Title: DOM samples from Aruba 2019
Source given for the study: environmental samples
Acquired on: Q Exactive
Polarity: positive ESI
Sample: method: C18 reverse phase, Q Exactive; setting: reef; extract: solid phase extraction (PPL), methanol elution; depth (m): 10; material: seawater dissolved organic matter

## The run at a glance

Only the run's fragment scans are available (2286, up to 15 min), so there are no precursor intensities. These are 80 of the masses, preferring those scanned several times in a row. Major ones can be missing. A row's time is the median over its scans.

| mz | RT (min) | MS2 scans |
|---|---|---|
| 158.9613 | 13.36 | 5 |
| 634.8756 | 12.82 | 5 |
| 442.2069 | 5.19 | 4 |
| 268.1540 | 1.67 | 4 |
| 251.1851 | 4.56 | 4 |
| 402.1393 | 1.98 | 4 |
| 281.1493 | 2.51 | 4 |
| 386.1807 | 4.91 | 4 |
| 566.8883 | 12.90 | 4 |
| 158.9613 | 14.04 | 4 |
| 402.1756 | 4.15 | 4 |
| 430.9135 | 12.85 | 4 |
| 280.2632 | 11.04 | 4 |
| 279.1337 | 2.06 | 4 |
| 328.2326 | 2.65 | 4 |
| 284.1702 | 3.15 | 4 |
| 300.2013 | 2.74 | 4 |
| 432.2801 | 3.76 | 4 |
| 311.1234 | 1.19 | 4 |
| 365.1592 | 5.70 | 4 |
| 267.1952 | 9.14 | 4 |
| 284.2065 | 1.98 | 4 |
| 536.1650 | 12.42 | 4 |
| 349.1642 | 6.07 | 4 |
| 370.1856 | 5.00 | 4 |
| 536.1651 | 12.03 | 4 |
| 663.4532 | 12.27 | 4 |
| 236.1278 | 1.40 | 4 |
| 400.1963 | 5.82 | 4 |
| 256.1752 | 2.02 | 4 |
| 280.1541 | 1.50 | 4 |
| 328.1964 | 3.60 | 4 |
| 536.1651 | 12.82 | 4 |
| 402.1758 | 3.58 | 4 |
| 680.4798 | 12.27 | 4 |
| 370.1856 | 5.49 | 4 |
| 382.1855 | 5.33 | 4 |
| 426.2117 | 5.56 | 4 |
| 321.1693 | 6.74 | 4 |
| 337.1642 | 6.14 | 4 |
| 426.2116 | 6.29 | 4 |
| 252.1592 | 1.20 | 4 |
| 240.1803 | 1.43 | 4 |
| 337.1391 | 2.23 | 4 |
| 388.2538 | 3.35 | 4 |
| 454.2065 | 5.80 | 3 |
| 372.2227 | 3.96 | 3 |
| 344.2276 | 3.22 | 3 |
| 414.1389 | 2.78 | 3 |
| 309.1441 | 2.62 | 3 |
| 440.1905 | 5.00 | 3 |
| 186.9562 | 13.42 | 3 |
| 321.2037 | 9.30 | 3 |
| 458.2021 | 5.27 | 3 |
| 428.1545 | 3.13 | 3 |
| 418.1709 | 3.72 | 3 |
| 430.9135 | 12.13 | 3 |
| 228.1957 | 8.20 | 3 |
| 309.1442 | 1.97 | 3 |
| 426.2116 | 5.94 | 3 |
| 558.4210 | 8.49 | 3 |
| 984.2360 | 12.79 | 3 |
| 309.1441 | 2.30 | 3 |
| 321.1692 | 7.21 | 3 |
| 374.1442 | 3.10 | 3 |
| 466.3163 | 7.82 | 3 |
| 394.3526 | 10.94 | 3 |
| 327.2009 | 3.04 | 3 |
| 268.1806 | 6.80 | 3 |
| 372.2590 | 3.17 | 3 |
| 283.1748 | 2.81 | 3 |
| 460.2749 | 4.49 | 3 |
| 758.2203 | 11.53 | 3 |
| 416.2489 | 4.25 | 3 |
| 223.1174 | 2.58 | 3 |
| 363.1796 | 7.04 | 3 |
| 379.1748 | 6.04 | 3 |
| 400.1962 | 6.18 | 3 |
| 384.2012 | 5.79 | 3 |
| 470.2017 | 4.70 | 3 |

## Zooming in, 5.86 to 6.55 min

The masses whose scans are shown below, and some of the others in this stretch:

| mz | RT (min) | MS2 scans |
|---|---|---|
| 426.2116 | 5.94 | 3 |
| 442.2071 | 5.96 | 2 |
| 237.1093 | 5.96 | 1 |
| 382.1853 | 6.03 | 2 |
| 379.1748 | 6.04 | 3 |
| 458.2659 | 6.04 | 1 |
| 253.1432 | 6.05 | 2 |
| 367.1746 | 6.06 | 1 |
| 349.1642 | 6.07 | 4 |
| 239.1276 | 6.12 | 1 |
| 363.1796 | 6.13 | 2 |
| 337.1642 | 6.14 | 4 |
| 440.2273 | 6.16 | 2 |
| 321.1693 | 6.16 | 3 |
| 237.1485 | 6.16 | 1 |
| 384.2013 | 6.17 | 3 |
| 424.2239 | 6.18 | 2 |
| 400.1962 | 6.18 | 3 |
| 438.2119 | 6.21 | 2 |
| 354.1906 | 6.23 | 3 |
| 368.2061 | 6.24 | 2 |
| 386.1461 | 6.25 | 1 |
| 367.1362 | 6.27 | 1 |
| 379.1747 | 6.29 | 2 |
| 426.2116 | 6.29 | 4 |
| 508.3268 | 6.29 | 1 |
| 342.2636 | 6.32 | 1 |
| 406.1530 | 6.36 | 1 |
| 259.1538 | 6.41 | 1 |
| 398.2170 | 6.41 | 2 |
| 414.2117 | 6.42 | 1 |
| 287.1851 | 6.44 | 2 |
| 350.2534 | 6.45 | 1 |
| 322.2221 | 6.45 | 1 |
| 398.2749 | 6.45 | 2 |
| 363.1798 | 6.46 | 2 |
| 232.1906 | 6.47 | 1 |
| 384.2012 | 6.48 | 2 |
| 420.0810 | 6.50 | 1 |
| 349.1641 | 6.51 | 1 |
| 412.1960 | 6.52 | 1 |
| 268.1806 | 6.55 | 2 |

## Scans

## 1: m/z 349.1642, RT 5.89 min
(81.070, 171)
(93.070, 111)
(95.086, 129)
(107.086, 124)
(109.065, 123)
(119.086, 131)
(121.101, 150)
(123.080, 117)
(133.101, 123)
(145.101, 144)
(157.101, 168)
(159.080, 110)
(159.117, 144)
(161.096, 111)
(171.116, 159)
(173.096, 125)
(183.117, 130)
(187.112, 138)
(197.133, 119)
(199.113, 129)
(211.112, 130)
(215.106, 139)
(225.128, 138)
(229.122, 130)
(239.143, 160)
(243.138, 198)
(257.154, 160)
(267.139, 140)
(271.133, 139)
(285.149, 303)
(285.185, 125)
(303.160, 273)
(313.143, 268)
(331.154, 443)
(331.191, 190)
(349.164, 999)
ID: Ion formula C19H25O6+; adduct and structure open.
Peak formulas, by exact mass:
81.070 = C6H9+
93.070 = C7H9+
95.086 = C7H11+
107.086 = C8H11+
109.065 = C7H9O+
119.086 = C9H11+
121.101 = C9H13+
123.080 = C8H11O+
133.101 = C10H13+
145.101 = C11H13+
157.101 = C12H13+
159.080 = C11H11O+
159.117 = C12H15+
161.096 = C11H13O+
171.116 = C13H15+
173.096 = C12H13O+
183.117 = C14H15+
187.112 = C13H15O+
197.133 = C15H17+
199.113 = C14H15O+
211.112 = C15H15O+
215.106 = C14H15O2+
225.128 = C16H17O+
229.122 = C15H17O2+
239.143 = C17H19O+
243.138 = C16H19O2+
257.154 = C17H21O2+ (loss of C2H4O4)
267.139 = C18H19O2+
271.133 = C17H19O3+ (loss of C2H6O3)
285.149 = C18H21O3+ (loss of CH2O2 + H2O)
303.160 = C18H23O4+ (loss of CH2O2)
313.143 = C19H21O4+ (loss of 2 H2O)
331.154 = C19H23O5+ (loss of H2O)
349.164 = C19H25O6+ precursor

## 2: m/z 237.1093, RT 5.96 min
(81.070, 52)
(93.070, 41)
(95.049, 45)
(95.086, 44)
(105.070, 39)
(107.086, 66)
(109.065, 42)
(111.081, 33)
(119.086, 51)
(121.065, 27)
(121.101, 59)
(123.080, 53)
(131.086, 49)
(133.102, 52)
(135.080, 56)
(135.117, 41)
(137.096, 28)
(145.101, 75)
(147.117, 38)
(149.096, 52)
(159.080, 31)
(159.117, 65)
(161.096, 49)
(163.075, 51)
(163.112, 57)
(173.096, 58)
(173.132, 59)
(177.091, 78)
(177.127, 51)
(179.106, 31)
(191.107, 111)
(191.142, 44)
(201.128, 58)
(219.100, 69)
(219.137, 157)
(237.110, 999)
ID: Ion formula probably C11H18NaO4+.
Peak formulas, by exact mass:
81.070 = C6H9+
93.070 = C7H9+
95.049 = C6H7O+
95.086 = C7H11+
105.070 = C8H9+
107.086 = C8H11+
109.065 = C7H9O+
111.081 = C7H11O+
119.086 = C9H11+
121.065 = C8H9O+
121.101 = C9H13+
123.080 = C8H11O+
131.086 = C10H11+
133.102 = C10H13+
135.080 = C9H11O+
135.117 = C10H15+
137.096 = C9H13O+
145.101 = C11H13+
149.096 = C10H13O+
159.080 = C11H11O+
161.096 = C11H13O+
163.075 = C10H11O2+
163.112 = C11H15O+
177.091 = C11H13O2+
179.106 = C11H15O2+
219.100 = C11H16NaO3+ (loss of H2O)
237.110 = C11H18NaO4+ precursor

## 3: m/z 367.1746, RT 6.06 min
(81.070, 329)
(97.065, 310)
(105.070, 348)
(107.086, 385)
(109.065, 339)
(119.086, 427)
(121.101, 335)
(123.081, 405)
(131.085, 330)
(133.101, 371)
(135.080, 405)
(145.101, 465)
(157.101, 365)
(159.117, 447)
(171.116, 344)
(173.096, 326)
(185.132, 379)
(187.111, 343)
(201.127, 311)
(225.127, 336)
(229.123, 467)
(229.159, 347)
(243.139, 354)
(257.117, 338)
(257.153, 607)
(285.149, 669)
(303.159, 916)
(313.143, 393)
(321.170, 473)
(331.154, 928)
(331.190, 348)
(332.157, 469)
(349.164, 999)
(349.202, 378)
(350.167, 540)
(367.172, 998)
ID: Likely formula C19H26O7 ([M+H]+, ion C19H27O7+).
Peak formulas, by exact mass:
81.070 = C6H9+
97.065 = C6H9O+
105.070 = C8H9+
107.086 = C8H11+
109.065 = C7H9O+
119.086 = C9H11+
121.101 = C9H13+
123.081 = C8H11O+
131.085 = C10H11+
133.101 = C10H13+
135.080 = C9H11O+
145.101 = C11H13+
157.101 = C12H13+
159.117 = C12H15+
171.116 = C13H15+
173.096 = C12H13O+
185.132 = C14H17+
201.127 = C14H17O+
225.127 = C16H17O+
229.123 = C15H17O2+
229.159 = C16H21O+
243.139 = C16H19O2+
257.117 = C16H17O3+
257.153 = C17H21O2+
285.149 = C18H21O3+
303.159 = C18H23O4+ (loss of CH2O2 + H2O)
313.143 = C19H21O4+ (loss of 3 H2O)
321.170 = C18H25O5+ (loss of CH2O2)
331.154 = C19H23O5+ (loss of 2 H2O)
367.172 = C19H27O7+ precursor

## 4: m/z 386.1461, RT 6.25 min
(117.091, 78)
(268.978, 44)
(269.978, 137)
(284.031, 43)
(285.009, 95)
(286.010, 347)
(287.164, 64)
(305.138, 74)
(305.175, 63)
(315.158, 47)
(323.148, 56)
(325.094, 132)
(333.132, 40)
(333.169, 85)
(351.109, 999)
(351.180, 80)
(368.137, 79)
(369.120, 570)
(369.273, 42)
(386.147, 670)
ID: Neutral losses: NH3 to 369.120, H2O + NH3 to 351.109. Low-mass fragments fit 117.091 C6H13O2+.

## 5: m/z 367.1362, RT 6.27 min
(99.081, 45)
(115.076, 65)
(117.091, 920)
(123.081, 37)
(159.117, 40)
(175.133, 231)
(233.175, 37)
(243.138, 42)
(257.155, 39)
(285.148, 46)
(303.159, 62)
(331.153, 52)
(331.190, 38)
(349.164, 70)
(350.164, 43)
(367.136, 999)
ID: Ion formula probably C16H24NaO8+. This ion alone may not settle the call.
Peak formulas, by exact mass:
99.081 = C6H11O+
115.076 = C6H11O2+
117.091 = C6H13O2+
123.081 = C8H11O+
159.117 = C12H15+
175.133 = C9H19O3+
367.136 = C16H24NaO8+ precursor

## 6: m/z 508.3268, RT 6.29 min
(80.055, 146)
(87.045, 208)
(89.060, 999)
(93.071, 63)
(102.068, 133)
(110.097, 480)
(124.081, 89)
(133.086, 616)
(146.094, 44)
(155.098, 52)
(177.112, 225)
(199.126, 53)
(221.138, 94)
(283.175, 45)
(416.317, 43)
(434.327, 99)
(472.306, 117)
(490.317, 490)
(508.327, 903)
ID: Ion formula C28H46NO7+; adduct and structure open. A better scan would help confirm this.
Peak formulas, by exact mass:
87.045 = C4H7O2+
93.071 = C7H9+
110.097 = C7H12N+
283.175 = C12H27O7+
416.317 = C26H42NO3+ (loss of C2H4O4)
434.327 = C26H44NO4+ (loss of C2H2O3)
472.306 = C28H42NO5+ (loss of 2 H2O)
490.317 = C28H44NO6+ (loss of H2O)
508.327 = C28H46NO7+ precursor

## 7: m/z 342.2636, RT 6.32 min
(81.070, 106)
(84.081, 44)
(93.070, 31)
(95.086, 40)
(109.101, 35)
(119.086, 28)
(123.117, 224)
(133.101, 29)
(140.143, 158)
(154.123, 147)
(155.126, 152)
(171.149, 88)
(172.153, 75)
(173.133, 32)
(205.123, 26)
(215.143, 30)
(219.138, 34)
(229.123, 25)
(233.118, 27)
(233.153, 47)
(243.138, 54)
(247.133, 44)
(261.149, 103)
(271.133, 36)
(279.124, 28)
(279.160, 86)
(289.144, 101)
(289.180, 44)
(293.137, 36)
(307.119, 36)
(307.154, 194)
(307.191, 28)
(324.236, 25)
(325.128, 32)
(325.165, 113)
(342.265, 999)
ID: Ion formula probably C19H36NO4+.

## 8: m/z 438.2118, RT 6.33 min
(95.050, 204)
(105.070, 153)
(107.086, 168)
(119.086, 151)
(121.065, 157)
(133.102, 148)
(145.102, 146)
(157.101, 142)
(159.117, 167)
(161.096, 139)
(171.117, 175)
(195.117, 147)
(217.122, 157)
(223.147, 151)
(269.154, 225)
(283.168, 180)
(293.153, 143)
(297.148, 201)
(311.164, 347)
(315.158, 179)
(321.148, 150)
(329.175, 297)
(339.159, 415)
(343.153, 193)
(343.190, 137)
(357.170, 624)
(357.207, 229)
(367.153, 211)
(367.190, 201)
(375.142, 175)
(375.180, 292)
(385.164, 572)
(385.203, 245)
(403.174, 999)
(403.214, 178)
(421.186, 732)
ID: Likely formula C22H28O8 ([M+NH4]+, ion C22H32NO8+).
Peak formulas, by exact mass:
95.050 = C6H7O+
105.070 = C8H9+
107.086 = C8H11+
119.086 = C9H11+
121.065 = C8H9O+
133.102 = C10H13+
145.102 = C11H13+
157.101 = C12H13+
159.117 = C12H15+
161.096 = C11H13O+
171.117 = C13H15+
195.117 = C15H15+
217.122 = C14H17O2+
269.154 = C18H21O2+
311.164 = C20H23O3+
329.175 = C20H25O4+
339.159 = C21H23O4+
343.190 = C21H27O4+ (loss of CH5NO4)
357.170 = C21H25O5+
375.180 = C21H27O6+ (loss of CH5NO2)
421.186 = C22H29O8+ (loss of NH3)

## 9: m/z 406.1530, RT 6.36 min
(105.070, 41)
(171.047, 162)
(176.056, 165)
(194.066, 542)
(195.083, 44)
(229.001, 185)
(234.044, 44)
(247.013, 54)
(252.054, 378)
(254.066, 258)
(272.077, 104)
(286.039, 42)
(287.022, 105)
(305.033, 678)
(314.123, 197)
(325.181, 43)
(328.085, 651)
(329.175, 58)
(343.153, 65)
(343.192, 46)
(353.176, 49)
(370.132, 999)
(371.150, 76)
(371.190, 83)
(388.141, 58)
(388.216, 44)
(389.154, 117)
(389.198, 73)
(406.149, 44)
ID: Ranked ion formulas (unconfirmed): C17H28NO8S+, score 0.34. Neutral losses: 2 H2O to 370.132.

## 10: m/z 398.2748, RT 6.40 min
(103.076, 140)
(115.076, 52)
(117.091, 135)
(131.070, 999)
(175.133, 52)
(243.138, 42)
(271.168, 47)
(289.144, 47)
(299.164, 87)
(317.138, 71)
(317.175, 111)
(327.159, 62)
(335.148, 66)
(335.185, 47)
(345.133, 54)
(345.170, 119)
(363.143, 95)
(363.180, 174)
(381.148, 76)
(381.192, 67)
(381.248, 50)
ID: Likely formula C18H36O8 ([M+NH4]+, ion C18H40NO8+). A better scan would help confirm this.
Peak formulas, by exact mass:
103.076 = C5H11O2+
115.076 = C6H11O2+
117.091 = C6H13O2+
131.070 = C6H11O3+
175.133 = C9H19O3+
Candidates for C18H36O8 [M+NH4]+, with the chance of each:
CC(O)COC(C)COC(C)COC(C)COC(C)COC(C)C(=O)O (in silico): 11%
CC(O)COC(C)COC(C)COC(C)C(=O)OC(C)COC(C)CO: 3%
not listed: 86%

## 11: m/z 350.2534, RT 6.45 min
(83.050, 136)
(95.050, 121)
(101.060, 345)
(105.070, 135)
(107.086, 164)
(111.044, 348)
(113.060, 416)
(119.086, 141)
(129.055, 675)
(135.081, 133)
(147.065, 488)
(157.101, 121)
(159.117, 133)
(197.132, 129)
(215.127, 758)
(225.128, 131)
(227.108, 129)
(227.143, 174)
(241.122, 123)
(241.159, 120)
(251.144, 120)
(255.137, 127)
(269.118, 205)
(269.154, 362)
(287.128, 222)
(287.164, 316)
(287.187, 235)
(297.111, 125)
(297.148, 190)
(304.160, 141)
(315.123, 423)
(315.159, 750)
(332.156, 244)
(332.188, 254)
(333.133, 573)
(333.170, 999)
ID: Ion formula C17H36NO6+; adduct and structure open. A better scan would help confirm this. Much of the strong signal is not assigned to this ion.

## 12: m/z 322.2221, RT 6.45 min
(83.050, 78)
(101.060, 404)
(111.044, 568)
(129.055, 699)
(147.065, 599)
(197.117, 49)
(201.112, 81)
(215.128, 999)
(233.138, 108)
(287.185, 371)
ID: Likely formula C15H28O6 ([M+NH4]+, ion C15H32NO6+). Class: Fatty Acyls.
Peak formulas, by exact mass:
83.050 = C5H7O+
101.060 = C5H9O2+
111.044 = C6H7O2+
129.055 = C6H9O3+
147.065 = C6H11O4+
233.138 = C11H21O5+ (loss of C4H11NO)
287.185 = C15H27O5+ (loss of H2O + NH3)

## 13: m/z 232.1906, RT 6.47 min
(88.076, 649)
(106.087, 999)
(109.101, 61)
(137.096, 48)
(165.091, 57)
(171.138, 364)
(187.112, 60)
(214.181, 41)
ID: Tentatively N,N-bis(2-hydroxyethyl)octanamide, CCCCCCCC(=O)N(CCO)CCO (C12H25NO3, [M+H]+). Class: Fatty Acyls.
Peak formulas, by exact mass:
88.076 = C4H10NO+
106.087 = C4H12NO2+
109.101 = C8H13+
137.096 = C9H13O+
171.138 = C10H19O2+ (loss of C2H7NO)
214.181 = C12H24NO2+ (loss of H2O)
Candidates for C12H25NO3 [M+H]+, with the chance of each:
N,N-bis(2-hydroxyethyl)octanamide, CCCCCCCC(=O)N(CCO)CCO: 59%
not listed: 41%

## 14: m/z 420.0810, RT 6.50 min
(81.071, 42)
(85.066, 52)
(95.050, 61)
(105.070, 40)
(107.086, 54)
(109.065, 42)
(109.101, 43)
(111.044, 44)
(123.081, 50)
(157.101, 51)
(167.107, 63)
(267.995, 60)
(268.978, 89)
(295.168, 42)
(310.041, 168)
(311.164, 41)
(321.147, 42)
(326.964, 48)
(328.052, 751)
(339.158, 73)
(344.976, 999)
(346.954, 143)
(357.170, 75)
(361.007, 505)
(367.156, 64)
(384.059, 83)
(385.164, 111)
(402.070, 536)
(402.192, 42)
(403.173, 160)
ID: Neutral losses: H2O to 402.070, C3H9N to 361.007. Low-mass fragments fit 167.107 C10H15O2+, 157.101 C12H13+, 107.086 C8H11+, 95.050 C6H7O+.

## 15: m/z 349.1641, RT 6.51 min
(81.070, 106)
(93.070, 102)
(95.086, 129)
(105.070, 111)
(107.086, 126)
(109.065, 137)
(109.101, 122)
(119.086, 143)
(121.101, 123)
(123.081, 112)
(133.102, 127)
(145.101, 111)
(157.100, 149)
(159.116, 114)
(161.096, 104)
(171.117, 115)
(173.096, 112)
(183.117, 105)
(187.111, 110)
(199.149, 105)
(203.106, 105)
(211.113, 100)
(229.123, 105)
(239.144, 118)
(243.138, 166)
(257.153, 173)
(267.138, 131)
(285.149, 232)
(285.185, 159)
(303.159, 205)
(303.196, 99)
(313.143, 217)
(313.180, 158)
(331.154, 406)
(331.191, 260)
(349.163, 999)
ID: Neutral losses: H2O to 331.154, 2 H2O to 313.143, CH2O2 to 303.159, CH2O2 + H2O to 285.149. Low-mass fragments fit 171.117 C13H15+, 133.102 C10H13+, 123.081 C8H11O+, 121.101 C9H13+, 119.086 C9H11+, 109.101 C8H13+, 109.065 C7H9O+, 107.086 C8H11+, 105.070 C8H9+, 95.086 C7H11+, 93.070 C7H9+, 81.070 C6H9+.

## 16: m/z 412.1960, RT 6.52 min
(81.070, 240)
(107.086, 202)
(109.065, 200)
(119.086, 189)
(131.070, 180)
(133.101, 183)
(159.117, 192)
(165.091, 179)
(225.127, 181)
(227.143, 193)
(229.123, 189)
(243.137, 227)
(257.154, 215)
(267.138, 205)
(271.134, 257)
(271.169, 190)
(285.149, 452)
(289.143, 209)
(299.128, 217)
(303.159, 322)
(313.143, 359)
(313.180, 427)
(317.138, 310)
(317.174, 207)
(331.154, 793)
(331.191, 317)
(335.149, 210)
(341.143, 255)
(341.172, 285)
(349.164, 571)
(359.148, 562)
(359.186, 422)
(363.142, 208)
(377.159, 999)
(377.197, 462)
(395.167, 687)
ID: Likely formula C20H26O8 ([M+NH4]+, ion C20H30NO8+).
Peak formulas, by exact mass:
81.070 = C6H9+
107.086 = C8H11+
109.065 = C7H9O+
119.086 = C9H11+
131.070 = C6H11O3+
133.101 = C10H13+
159.117 = C12H15+
165.091 = C10H13O2+
225.127 = C16H17O+
227.143 = C16H19O+
229.123 = C15H17O2+
257.154 = C17H21O2+
267.138 = C18H19O2+
271.134 = C17H19O3+
271.169 = C18H23O2+
285.149 = C18H21O3+
299.128 = C18H19O4+
303.159 = C18H23O4+
313.143 = C19H21O4+
317.138 = C18H21O5+
317.174 = C19H25O4+ (loss of CH5NO4)
331.154 = C19H23O5+
335.149 = C18H23O6+ (loss of C2H7NO2)

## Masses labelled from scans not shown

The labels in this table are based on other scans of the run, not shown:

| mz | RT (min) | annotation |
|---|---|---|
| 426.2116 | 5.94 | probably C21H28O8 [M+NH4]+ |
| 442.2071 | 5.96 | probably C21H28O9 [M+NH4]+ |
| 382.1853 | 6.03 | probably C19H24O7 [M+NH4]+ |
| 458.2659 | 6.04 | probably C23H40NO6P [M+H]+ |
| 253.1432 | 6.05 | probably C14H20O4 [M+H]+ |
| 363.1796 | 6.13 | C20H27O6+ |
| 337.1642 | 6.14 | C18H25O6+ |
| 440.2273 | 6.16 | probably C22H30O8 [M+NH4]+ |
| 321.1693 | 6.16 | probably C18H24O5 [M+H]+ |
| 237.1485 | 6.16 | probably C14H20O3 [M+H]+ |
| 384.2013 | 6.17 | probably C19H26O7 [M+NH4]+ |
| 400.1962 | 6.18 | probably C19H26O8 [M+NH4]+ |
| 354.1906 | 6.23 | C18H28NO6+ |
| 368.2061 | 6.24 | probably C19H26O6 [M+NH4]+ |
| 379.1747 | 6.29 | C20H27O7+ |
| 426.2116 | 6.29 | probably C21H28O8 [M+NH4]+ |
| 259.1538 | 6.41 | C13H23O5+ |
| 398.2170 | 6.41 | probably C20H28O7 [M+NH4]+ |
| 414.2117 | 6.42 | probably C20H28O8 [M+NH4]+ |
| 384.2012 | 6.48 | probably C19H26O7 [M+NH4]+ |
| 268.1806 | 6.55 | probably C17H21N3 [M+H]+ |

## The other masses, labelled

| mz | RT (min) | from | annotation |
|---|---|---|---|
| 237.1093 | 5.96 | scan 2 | tentatively C11H18NaO4+ |
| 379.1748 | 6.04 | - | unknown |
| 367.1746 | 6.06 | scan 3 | probably C19H26O7 [M+H]+ |
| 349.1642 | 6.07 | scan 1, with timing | probably [M+H-H2O]+ of the molecule that gives 367.1746 (C19H26O7) |
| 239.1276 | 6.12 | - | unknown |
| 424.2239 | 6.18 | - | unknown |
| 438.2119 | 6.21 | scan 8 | probably C22H28O8 [M+NH4]+ |
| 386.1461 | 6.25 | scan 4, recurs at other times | unknown (perhaps background, or a peak's tail) |
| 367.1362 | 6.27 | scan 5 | tentatively C16H24NaO8+ |
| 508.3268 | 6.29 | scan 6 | probably C28H46NO7+ |
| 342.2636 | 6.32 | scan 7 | tentatively C19H36NO4+ |
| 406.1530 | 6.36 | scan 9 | unknown |
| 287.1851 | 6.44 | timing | probably [M+H-H2O]+ of the molecule that gives 322.2221 (C15H28O6) |
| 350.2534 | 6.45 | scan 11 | probably C17H36NO6+ (the spectrum may be mixed) |
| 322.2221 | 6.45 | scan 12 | probably C15H28O6 [M+NH4]+ |
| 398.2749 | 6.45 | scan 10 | probably C18H36O8 [M+NH4]+ |
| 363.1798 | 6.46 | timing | probably [M+H-H2O]+ of the molecule that gives 398.2170 (C20H28O7) |
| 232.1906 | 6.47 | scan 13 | tentatively N,N-bis(2-hydroxyethyl)octanamide, C12H25NO3 [M+H]+, usually a lab contaminant |
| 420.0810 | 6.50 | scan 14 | unknown |
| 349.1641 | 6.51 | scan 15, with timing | probably [M+H-H2O]+ of the molecule that gives 384.2012 (C19H26O7) |
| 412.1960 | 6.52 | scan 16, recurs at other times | probably C20H26O8 [M+NH4]+ (perhaps background, or a peak's tail) |

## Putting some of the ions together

- At 6.06 min, 2 masses probably come from one molecule, C19H26O7: 367.1746 [M+H]+ and 349.1642 [M+H-H2O]+.
- At 6.41 min, 2 masses probably come from one molecule, C20H28O7: 398.2170 [M+NH4]+ and 363.1798 [M+H-H2O]+.
- At 6.45 min, 2 masses probably come from one molecule, C15H28O6: 322.2221 [M+NH4]+ and 287.1851 [M+H-H2O]+.
- At 6.48 min, 2 masses probably come from one molecule, C19H26O7: 384.2012 [M+NH4]+ and 349.1641 [M+H-H2O]+.